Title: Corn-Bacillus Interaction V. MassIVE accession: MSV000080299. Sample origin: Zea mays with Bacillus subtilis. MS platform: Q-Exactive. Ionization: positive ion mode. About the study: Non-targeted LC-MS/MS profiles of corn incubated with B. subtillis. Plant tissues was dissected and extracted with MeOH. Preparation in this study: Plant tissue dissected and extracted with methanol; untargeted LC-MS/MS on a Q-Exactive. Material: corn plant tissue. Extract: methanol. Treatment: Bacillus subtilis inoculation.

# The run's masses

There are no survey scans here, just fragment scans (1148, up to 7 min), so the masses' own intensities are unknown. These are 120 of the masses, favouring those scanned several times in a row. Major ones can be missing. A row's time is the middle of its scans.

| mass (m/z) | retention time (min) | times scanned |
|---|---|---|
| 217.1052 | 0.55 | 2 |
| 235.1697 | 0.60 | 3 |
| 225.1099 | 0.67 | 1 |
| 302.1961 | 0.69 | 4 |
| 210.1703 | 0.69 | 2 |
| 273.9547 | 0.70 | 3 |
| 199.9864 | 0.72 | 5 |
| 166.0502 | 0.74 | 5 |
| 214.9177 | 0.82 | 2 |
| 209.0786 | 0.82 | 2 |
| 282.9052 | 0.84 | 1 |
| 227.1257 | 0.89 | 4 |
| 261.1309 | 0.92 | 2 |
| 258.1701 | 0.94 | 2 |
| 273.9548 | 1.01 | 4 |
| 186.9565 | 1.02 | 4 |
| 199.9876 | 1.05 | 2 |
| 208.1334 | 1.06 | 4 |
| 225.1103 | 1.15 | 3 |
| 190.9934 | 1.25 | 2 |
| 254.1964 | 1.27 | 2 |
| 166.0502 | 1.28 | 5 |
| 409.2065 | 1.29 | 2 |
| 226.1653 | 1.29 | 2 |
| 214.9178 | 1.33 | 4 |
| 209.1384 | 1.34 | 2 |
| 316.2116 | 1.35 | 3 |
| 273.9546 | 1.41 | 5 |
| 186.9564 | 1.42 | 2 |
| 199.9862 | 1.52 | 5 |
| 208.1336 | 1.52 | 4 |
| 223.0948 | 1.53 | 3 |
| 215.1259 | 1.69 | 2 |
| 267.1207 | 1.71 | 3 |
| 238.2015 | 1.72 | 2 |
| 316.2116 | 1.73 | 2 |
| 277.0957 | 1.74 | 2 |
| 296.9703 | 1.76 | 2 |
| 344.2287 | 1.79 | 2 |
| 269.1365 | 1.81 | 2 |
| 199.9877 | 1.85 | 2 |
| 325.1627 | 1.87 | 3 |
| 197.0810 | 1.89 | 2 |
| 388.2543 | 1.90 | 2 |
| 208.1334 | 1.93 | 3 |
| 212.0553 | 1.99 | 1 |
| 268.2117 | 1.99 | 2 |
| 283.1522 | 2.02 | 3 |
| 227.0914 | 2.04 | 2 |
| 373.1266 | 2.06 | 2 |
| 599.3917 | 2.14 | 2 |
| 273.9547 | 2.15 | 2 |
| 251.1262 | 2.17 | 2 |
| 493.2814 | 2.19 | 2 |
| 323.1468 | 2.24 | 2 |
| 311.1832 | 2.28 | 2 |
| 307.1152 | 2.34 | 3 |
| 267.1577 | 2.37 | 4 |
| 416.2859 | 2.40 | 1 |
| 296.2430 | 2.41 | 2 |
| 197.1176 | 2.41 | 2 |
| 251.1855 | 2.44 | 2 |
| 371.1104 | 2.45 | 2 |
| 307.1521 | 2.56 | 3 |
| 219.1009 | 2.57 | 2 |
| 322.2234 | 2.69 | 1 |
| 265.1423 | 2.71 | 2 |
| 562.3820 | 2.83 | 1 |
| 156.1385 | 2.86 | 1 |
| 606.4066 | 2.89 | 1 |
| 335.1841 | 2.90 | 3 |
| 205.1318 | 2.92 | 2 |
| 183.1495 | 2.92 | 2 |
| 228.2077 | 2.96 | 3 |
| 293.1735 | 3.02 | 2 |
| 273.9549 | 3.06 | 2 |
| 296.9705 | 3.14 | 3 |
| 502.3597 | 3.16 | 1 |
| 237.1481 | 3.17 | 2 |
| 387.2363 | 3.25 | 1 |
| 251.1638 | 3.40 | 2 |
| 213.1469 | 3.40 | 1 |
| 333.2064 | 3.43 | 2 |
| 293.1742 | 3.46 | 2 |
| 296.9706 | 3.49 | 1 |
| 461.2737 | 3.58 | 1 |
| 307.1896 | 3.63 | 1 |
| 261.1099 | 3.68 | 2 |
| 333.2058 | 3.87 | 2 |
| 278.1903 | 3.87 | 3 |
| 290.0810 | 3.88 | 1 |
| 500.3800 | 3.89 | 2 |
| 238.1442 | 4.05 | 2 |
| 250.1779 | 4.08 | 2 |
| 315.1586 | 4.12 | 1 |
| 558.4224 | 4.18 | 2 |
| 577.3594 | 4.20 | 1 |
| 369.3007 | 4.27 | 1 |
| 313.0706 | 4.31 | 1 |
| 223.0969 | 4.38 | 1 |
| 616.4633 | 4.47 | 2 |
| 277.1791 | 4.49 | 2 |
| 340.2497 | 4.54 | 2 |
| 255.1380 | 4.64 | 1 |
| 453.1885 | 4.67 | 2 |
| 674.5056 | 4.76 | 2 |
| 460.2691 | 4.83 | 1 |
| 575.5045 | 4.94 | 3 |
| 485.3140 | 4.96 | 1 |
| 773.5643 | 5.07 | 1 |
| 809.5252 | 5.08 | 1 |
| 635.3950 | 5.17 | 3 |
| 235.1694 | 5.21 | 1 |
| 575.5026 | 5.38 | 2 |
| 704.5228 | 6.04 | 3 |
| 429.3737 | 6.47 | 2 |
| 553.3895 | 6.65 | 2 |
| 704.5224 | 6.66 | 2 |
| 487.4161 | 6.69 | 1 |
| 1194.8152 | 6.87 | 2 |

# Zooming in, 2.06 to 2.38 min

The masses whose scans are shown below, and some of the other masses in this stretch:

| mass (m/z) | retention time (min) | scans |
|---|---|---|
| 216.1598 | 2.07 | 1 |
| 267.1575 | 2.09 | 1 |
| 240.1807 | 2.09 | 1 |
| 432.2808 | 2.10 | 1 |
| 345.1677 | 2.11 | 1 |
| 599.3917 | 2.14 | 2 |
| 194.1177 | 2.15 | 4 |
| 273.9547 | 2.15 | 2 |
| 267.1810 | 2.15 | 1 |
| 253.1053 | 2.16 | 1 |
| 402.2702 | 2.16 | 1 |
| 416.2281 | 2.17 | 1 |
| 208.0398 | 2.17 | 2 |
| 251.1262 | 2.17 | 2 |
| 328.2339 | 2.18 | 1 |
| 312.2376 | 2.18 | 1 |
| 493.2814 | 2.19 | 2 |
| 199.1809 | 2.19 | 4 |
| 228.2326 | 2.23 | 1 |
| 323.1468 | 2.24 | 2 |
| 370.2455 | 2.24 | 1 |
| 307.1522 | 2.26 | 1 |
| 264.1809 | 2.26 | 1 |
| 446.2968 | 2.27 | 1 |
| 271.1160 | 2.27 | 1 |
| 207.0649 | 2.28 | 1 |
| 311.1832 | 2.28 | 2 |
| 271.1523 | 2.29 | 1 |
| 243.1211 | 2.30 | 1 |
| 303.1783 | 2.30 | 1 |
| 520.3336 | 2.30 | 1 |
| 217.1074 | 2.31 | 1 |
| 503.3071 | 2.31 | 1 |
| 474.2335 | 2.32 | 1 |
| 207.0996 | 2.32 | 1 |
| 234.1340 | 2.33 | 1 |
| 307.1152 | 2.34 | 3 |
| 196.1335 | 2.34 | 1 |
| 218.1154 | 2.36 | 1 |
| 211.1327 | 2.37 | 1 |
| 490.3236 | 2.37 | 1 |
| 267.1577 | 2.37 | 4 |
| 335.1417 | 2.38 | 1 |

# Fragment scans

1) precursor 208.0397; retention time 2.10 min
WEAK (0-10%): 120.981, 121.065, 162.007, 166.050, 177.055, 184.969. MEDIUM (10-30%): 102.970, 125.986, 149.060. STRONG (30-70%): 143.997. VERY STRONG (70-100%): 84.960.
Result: Probably not a sample metabolite as such: calcium adduct ion, CaC7H10N3O2+.

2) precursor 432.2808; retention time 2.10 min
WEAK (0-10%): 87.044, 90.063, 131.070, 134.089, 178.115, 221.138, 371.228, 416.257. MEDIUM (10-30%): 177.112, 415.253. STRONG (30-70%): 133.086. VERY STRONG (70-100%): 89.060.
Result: Likely Nonaethylene glycol, OCCOCCOCCOCCOCCOCCOCCOCCOCCO (C18H38O10, [M+NH4]+). Likely class: Organooxygen compounds.
Possible structures for C18H38O10 [M+NH4]+ (probability): 0.88 Nonaethylene glycol, OCCOCCOCCOCCOCCOCCOCCOCCOCCO; 0.12 other
Peaks: 415.253 C18H39O10+; 177.112 C8H17O4+ from *CCOCCOCCOCCO; 133.086 C6H13O3+ from *CCOCCOCCO; 89.060 C4H9O2+ from *CCOCCO; 87.044 C4H7O2+

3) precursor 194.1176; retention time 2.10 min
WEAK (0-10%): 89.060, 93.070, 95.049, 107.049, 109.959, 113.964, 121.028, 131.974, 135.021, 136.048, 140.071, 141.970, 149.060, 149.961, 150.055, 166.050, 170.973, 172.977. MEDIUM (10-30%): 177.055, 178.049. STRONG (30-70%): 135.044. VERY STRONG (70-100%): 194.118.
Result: Likely formula C11H15NO2 ([M+H]+, ion C11H16NO2+).
Peaks: 194.118 C11H16NO2+ (precursor); 150.055 C8H8NO2+; 149.060 C9H9O2+; 135.044 C8H7O2+; 121.028 C7H5O2+; 107.049 C7H7O+

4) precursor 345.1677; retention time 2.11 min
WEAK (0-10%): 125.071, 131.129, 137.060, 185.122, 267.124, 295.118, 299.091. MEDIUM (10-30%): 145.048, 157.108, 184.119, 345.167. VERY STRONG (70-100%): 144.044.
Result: Level 3: related to the [M+H]+ ion of N-[4-[[2-(hydroxyamino)-2-iminoethanimidoyl]amino]butyl]-2-(1-hydroxyindol-3-yl)-2-oxoacetamide, N=C(NCCCCNC(=O)C(=O)c1cn(O)c2ccccc12)C(N)=NO, with -O (-15.9949 Da). That gives C16H20N6O3 ([M+H]+). The scaffold is a hypothesis.
Peaks: 345.167 C16H21N6O3+ (precursor); 267.124 C15H15N4O+; 184.119 C7H14N5O+; 157.108 C6H13N4O+; 144.044 C9H6NO+; 131.129 C5H15N4+; 125.071 C6H9N2O+

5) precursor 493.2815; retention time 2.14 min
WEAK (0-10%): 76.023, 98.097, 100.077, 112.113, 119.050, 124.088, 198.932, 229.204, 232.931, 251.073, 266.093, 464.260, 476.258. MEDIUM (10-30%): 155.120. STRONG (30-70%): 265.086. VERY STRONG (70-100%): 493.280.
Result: The ion is C28H37N4O4+. Possibly formed in the source.
Peaks: 493.280 C28H37N4O4+ (precursor); 265.086 C17H13O3+; 112.113 C7H14N+; 98.097 C6H12N+

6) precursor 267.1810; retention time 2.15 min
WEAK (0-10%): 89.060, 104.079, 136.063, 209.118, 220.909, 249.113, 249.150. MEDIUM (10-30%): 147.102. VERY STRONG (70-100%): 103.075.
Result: [M+H]+ of C12H26O6; best candidate, uncertain: 2,5,8,11,14,17-Hexaoxaoctadecane, COCCOCCOCCOCCOCCOC. Likely class: Organooxygen compounds. This scan alone may not settle the call.
Possible structures for C12H26O6 [M+H]+ (probability): 0.56 2,5,8,11,14,17-Hexaoxaoctadecane, COCCOCCOCCOCCOCCOC; 0.44 other
Peaks: 147.102 C7H15O3+; 103.075 C5H11O2+; 89.060 C4H9O2+

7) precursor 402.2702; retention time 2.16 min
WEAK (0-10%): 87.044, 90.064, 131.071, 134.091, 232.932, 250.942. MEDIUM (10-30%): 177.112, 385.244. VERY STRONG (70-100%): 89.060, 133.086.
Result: Likely formula C17H36O9 ([M+NH4]+, ion C17H40NO9+). Likely class: Organooxygen compounds.
Possible structures for C17H36O9 [M+NH4]+ (probability): 0.23 COCCOCCOCCOCCOCCOCCOCCOCCO; 0.06 OCCOCCOCCOCCCOCCOCCOCCOCCO (in silico); 0.03 OCCOCCOCCCOCCOCCOCCOCCOCCO (in silico); 0.68 other
Peaks: 385.244 C17H37O9+; 177.112 C8H17O4+; 133.086 C6H13O3+; 89.060 C4H9O2+; 87.044 C4H7O2+

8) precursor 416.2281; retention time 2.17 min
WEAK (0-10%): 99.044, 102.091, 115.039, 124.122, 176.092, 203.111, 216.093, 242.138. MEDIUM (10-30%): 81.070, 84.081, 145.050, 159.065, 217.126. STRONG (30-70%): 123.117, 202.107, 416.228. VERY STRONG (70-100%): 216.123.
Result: Likely formula C20H33NO8 ([M+H]+, ion C20H34NO8+).
Peaks: 416.228 C20H34NO8+ (precursor); 242.138 C12H20NO4+; 216.123 C10H18NO4+; 202.107 C9H16NO4+; 176.092 C7H14NO4+; 159.065 C7H11O4+; 145.050 C6H9O4+; 123.117 C9H15+; 115.039 C5H7O3+; 102.091 C5H12NO+; 99.044 C5H7O2+; 84.081 C5H10N+; 81.070 C6H9+

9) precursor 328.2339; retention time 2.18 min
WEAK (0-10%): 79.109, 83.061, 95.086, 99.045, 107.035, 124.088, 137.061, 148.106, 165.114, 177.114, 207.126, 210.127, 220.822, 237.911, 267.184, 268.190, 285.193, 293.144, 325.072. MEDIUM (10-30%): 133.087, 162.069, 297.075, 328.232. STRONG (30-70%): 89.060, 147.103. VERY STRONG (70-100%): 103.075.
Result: The ion is C14H34NO7+. Likely class: Organooxygen compounds. This scan alone may not settle the call.
Peaks: 328.232 C14H34NO7+ (precursor); 103.075 C5H11O2+; 99.045 C5H7O2+; 95.086 C7H11+; 89.060 C4H9O2+

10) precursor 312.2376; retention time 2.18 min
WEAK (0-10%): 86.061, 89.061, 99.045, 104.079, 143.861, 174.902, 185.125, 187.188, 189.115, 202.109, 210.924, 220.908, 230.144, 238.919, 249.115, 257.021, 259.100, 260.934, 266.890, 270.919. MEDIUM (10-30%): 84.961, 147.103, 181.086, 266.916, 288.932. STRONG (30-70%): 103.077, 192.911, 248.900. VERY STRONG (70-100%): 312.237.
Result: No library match. No formula scored well. Low-mass fragments fit 99.045 C5H7O2+, 86.061 C4H8NO+.

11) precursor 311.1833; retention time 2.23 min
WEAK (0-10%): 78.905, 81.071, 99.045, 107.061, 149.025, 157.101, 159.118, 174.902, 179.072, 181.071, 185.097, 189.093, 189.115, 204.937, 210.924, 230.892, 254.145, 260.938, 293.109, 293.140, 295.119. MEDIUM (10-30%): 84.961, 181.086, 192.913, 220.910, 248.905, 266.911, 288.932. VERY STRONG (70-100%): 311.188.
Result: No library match. No formula scored well. Low-mass fragments fit 157.101 C12H13+, 99.045 C5H7O2+.

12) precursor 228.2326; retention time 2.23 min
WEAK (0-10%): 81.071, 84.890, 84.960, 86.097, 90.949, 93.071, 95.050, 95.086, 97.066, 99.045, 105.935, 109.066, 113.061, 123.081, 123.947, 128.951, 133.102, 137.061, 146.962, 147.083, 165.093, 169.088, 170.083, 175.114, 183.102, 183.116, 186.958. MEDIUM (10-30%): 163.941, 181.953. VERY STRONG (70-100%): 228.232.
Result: Tentative composition C14H30NO+. This scan alone may not settle the call.

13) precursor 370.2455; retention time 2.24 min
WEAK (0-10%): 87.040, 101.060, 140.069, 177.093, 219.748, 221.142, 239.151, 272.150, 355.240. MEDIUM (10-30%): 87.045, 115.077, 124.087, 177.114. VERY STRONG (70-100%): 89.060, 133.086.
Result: Likely formula C16H32O8 ([M+NH4]+, ion C16H36NO8+).
Possible structures (probability): 0.35 1,4,7,10,13,16,19,22-octaoxacyclotetracosane, C1COCCOCCOCCOCCOCCOCCOCCO1 as [M+NH4]+; 0.04 NCCOCCOCCOCCOCCOCCOCCOCCO as [M+H]+; 0.61 other
Peaks: 177.114 C11H15NO+•; 133.086 C6H13O3+; 101.060 C5H9O2+; 89.060 C4H9O2+; 87.045 C4H7O2+

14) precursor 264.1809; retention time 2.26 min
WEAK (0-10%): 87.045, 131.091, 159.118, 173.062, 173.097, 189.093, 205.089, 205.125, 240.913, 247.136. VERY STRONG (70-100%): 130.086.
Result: Tentative composition C12H26NO5+.
Peaks: 130.086 C6H12NO2+

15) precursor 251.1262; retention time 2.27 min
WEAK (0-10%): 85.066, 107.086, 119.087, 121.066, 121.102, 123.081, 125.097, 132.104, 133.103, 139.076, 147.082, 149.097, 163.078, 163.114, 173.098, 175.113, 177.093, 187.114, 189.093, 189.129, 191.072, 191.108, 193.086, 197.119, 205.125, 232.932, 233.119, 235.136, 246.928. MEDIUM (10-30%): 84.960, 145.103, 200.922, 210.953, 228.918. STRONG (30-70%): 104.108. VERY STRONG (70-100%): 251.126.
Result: Tentative composition C12H20NaO4+. This ion alone may not settle the call. Much of the strong signal is not assigned to this ion.

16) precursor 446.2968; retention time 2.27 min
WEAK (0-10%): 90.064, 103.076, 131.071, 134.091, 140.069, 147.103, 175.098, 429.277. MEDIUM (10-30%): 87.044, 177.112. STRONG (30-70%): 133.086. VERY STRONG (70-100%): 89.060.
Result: Likely formula C19H40O10 ([M+NH4]+, ion C19H44NO10+). Likely class: Organooxygen compounds.
Possible structures for C19H40O10 [M+NH4]+ (probability): 0.27 CC(O)COCCOCCOCCOCCOCCOCCOCCOCCO; 0.09 CC(CO)OCCOCCOCCOCCOCCOCCOCCOCCO (in silico); 0.07 nonaethylene glycol monomethyl ether, COCCOCCOCCOCCOCCOCCOCCOCCOCCO; 0.04 OCCCOCCOCCOCCOCCOCCOCCOCCOCCO (in silico); 0.53 other
Peaks: 177.112 C8H17O4+; 133.086 C6H13O3+; 89.060 C4H9O2+; 87.044 C4H7O2+

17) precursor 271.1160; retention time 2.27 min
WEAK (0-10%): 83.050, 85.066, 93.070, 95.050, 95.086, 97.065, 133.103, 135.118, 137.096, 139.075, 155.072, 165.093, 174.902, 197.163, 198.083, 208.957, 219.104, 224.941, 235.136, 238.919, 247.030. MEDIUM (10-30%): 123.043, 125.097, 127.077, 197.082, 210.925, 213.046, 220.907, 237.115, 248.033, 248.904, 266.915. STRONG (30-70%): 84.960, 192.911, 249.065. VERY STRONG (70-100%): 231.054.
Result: Likely inorganic or metal-containing ion. This scan alone may not settle the call.

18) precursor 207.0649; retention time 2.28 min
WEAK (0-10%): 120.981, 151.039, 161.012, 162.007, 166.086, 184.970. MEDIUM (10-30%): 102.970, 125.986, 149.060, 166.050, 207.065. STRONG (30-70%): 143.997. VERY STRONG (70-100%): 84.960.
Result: Probably not a sample metabolite as such: calcium adduct ion, CaC5H15N2O4+.

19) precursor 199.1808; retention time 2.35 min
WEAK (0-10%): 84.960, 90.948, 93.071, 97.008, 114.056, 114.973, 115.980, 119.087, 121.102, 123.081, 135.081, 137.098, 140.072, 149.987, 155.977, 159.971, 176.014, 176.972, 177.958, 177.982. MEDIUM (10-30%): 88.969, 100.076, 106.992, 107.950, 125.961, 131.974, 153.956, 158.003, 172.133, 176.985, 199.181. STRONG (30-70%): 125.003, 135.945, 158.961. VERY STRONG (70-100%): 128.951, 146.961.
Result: Tentative composition C11H23N2O+. This spectrum alone may not be enough to confirm it. Much of the strong signal is not assigned to this ion.

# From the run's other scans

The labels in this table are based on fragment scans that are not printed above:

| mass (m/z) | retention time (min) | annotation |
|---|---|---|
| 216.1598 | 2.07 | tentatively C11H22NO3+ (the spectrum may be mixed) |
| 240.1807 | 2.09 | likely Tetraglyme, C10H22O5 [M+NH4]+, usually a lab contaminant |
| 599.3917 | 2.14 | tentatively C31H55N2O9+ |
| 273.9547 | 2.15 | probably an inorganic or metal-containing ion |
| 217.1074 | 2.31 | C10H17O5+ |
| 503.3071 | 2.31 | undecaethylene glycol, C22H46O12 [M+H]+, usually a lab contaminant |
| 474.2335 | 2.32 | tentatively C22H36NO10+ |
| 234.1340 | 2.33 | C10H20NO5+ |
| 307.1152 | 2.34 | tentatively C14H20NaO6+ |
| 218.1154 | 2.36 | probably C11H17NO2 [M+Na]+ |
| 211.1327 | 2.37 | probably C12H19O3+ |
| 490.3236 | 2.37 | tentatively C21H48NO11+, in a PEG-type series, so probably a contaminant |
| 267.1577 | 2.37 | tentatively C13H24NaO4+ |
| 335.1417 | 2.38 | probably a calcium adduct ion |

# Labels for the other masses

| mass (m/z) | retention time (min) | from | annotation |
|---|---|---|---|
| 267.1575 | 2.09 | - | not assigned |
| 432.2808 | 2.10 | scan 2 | likely Nonaethylene glycol, C18H38O10 [M+NH4]+, usually a lab contaminant |
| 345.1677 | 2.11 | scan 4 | probably C16H20N6O3 [M+H]+ |
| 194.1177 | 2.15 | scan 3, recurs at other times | probably C11H15NO2 [M+H]+ (perhaps background, or a peak's tail) |
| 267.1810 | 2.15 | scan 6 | tentatively 2,5,8,11,14,17-Hexaoxaoctadecane, C12H26O6 [M+H]+, usually a lab contaminant |
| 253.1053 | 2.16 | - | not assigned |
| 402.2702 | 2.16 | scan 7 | probably C17H36O9 [M+NH4]+, in a PEG-type series, so probably a contaminant |
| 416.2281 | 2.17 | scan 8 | probably C20H33NO8 [M+H]+ |
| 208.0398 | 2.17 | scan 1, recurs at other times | probably a calcium adduct ion (perhaps background, or a peak's tail) |
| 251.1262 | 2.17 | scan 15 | tentatively C12H20NaO4+ (the spectrum may be mixed) |
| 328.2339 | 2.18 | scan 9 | probably C14H34NO7+ |
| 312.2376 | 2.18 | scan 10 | not assigned |
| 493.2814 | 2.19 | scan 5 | probably C28H37N4O4+ |
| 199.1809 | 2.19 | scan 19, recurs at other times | tentatively C11H23N2O+ (the spectrum may be mixed) (perhaps background, or a peak's tail) |
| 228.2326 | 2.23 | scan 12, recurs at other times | tentatively C14H30NO+ (perhaps background, or a peak's tail) |
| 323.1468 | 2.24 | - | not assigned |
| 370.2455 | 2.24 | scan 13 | probably C16H32O8 [M+NH4]+ |
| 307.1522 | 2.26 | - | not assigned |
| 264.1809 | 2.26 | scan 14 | tentatively C12H26NO5+ |
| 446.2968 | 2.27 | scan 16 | probably C19H40O10 [M+NH4]+, in a PEG-type series, so probably a contaminant |
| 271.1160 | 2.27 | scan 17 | probably an inorganic or metal-containing ion |
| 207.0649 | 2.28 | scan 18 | probably a calcium adduct ion |
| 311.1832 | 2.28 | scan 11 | not assigned |
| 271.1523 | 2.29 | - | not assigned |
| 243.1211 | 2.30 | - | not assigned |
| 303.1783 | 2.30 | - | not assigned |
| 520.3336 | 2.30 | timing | probably [M+NH4]+ of the molecule that gives 503.3071 (undecaethylene glycol), usually a lab contaminant |
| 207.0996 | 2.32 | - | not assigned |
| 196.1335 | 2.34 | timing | probably [M+H]+ of the molecule that gives 218.1154 (C11H17NO2) |

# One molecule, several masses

- At 2.31 min, 2 masses probably come from one molecule, undecaethylene glycol (C22H46O12), usually a lab contaminant: 503.3071 [M+H]+ and 520.3336 [M+NH4]+.
- At 2.36 min, 2 masses probably come from one molecule, C11H17NO2: 218.1154 [M+Na]+ and 196.1335 [M+H]+.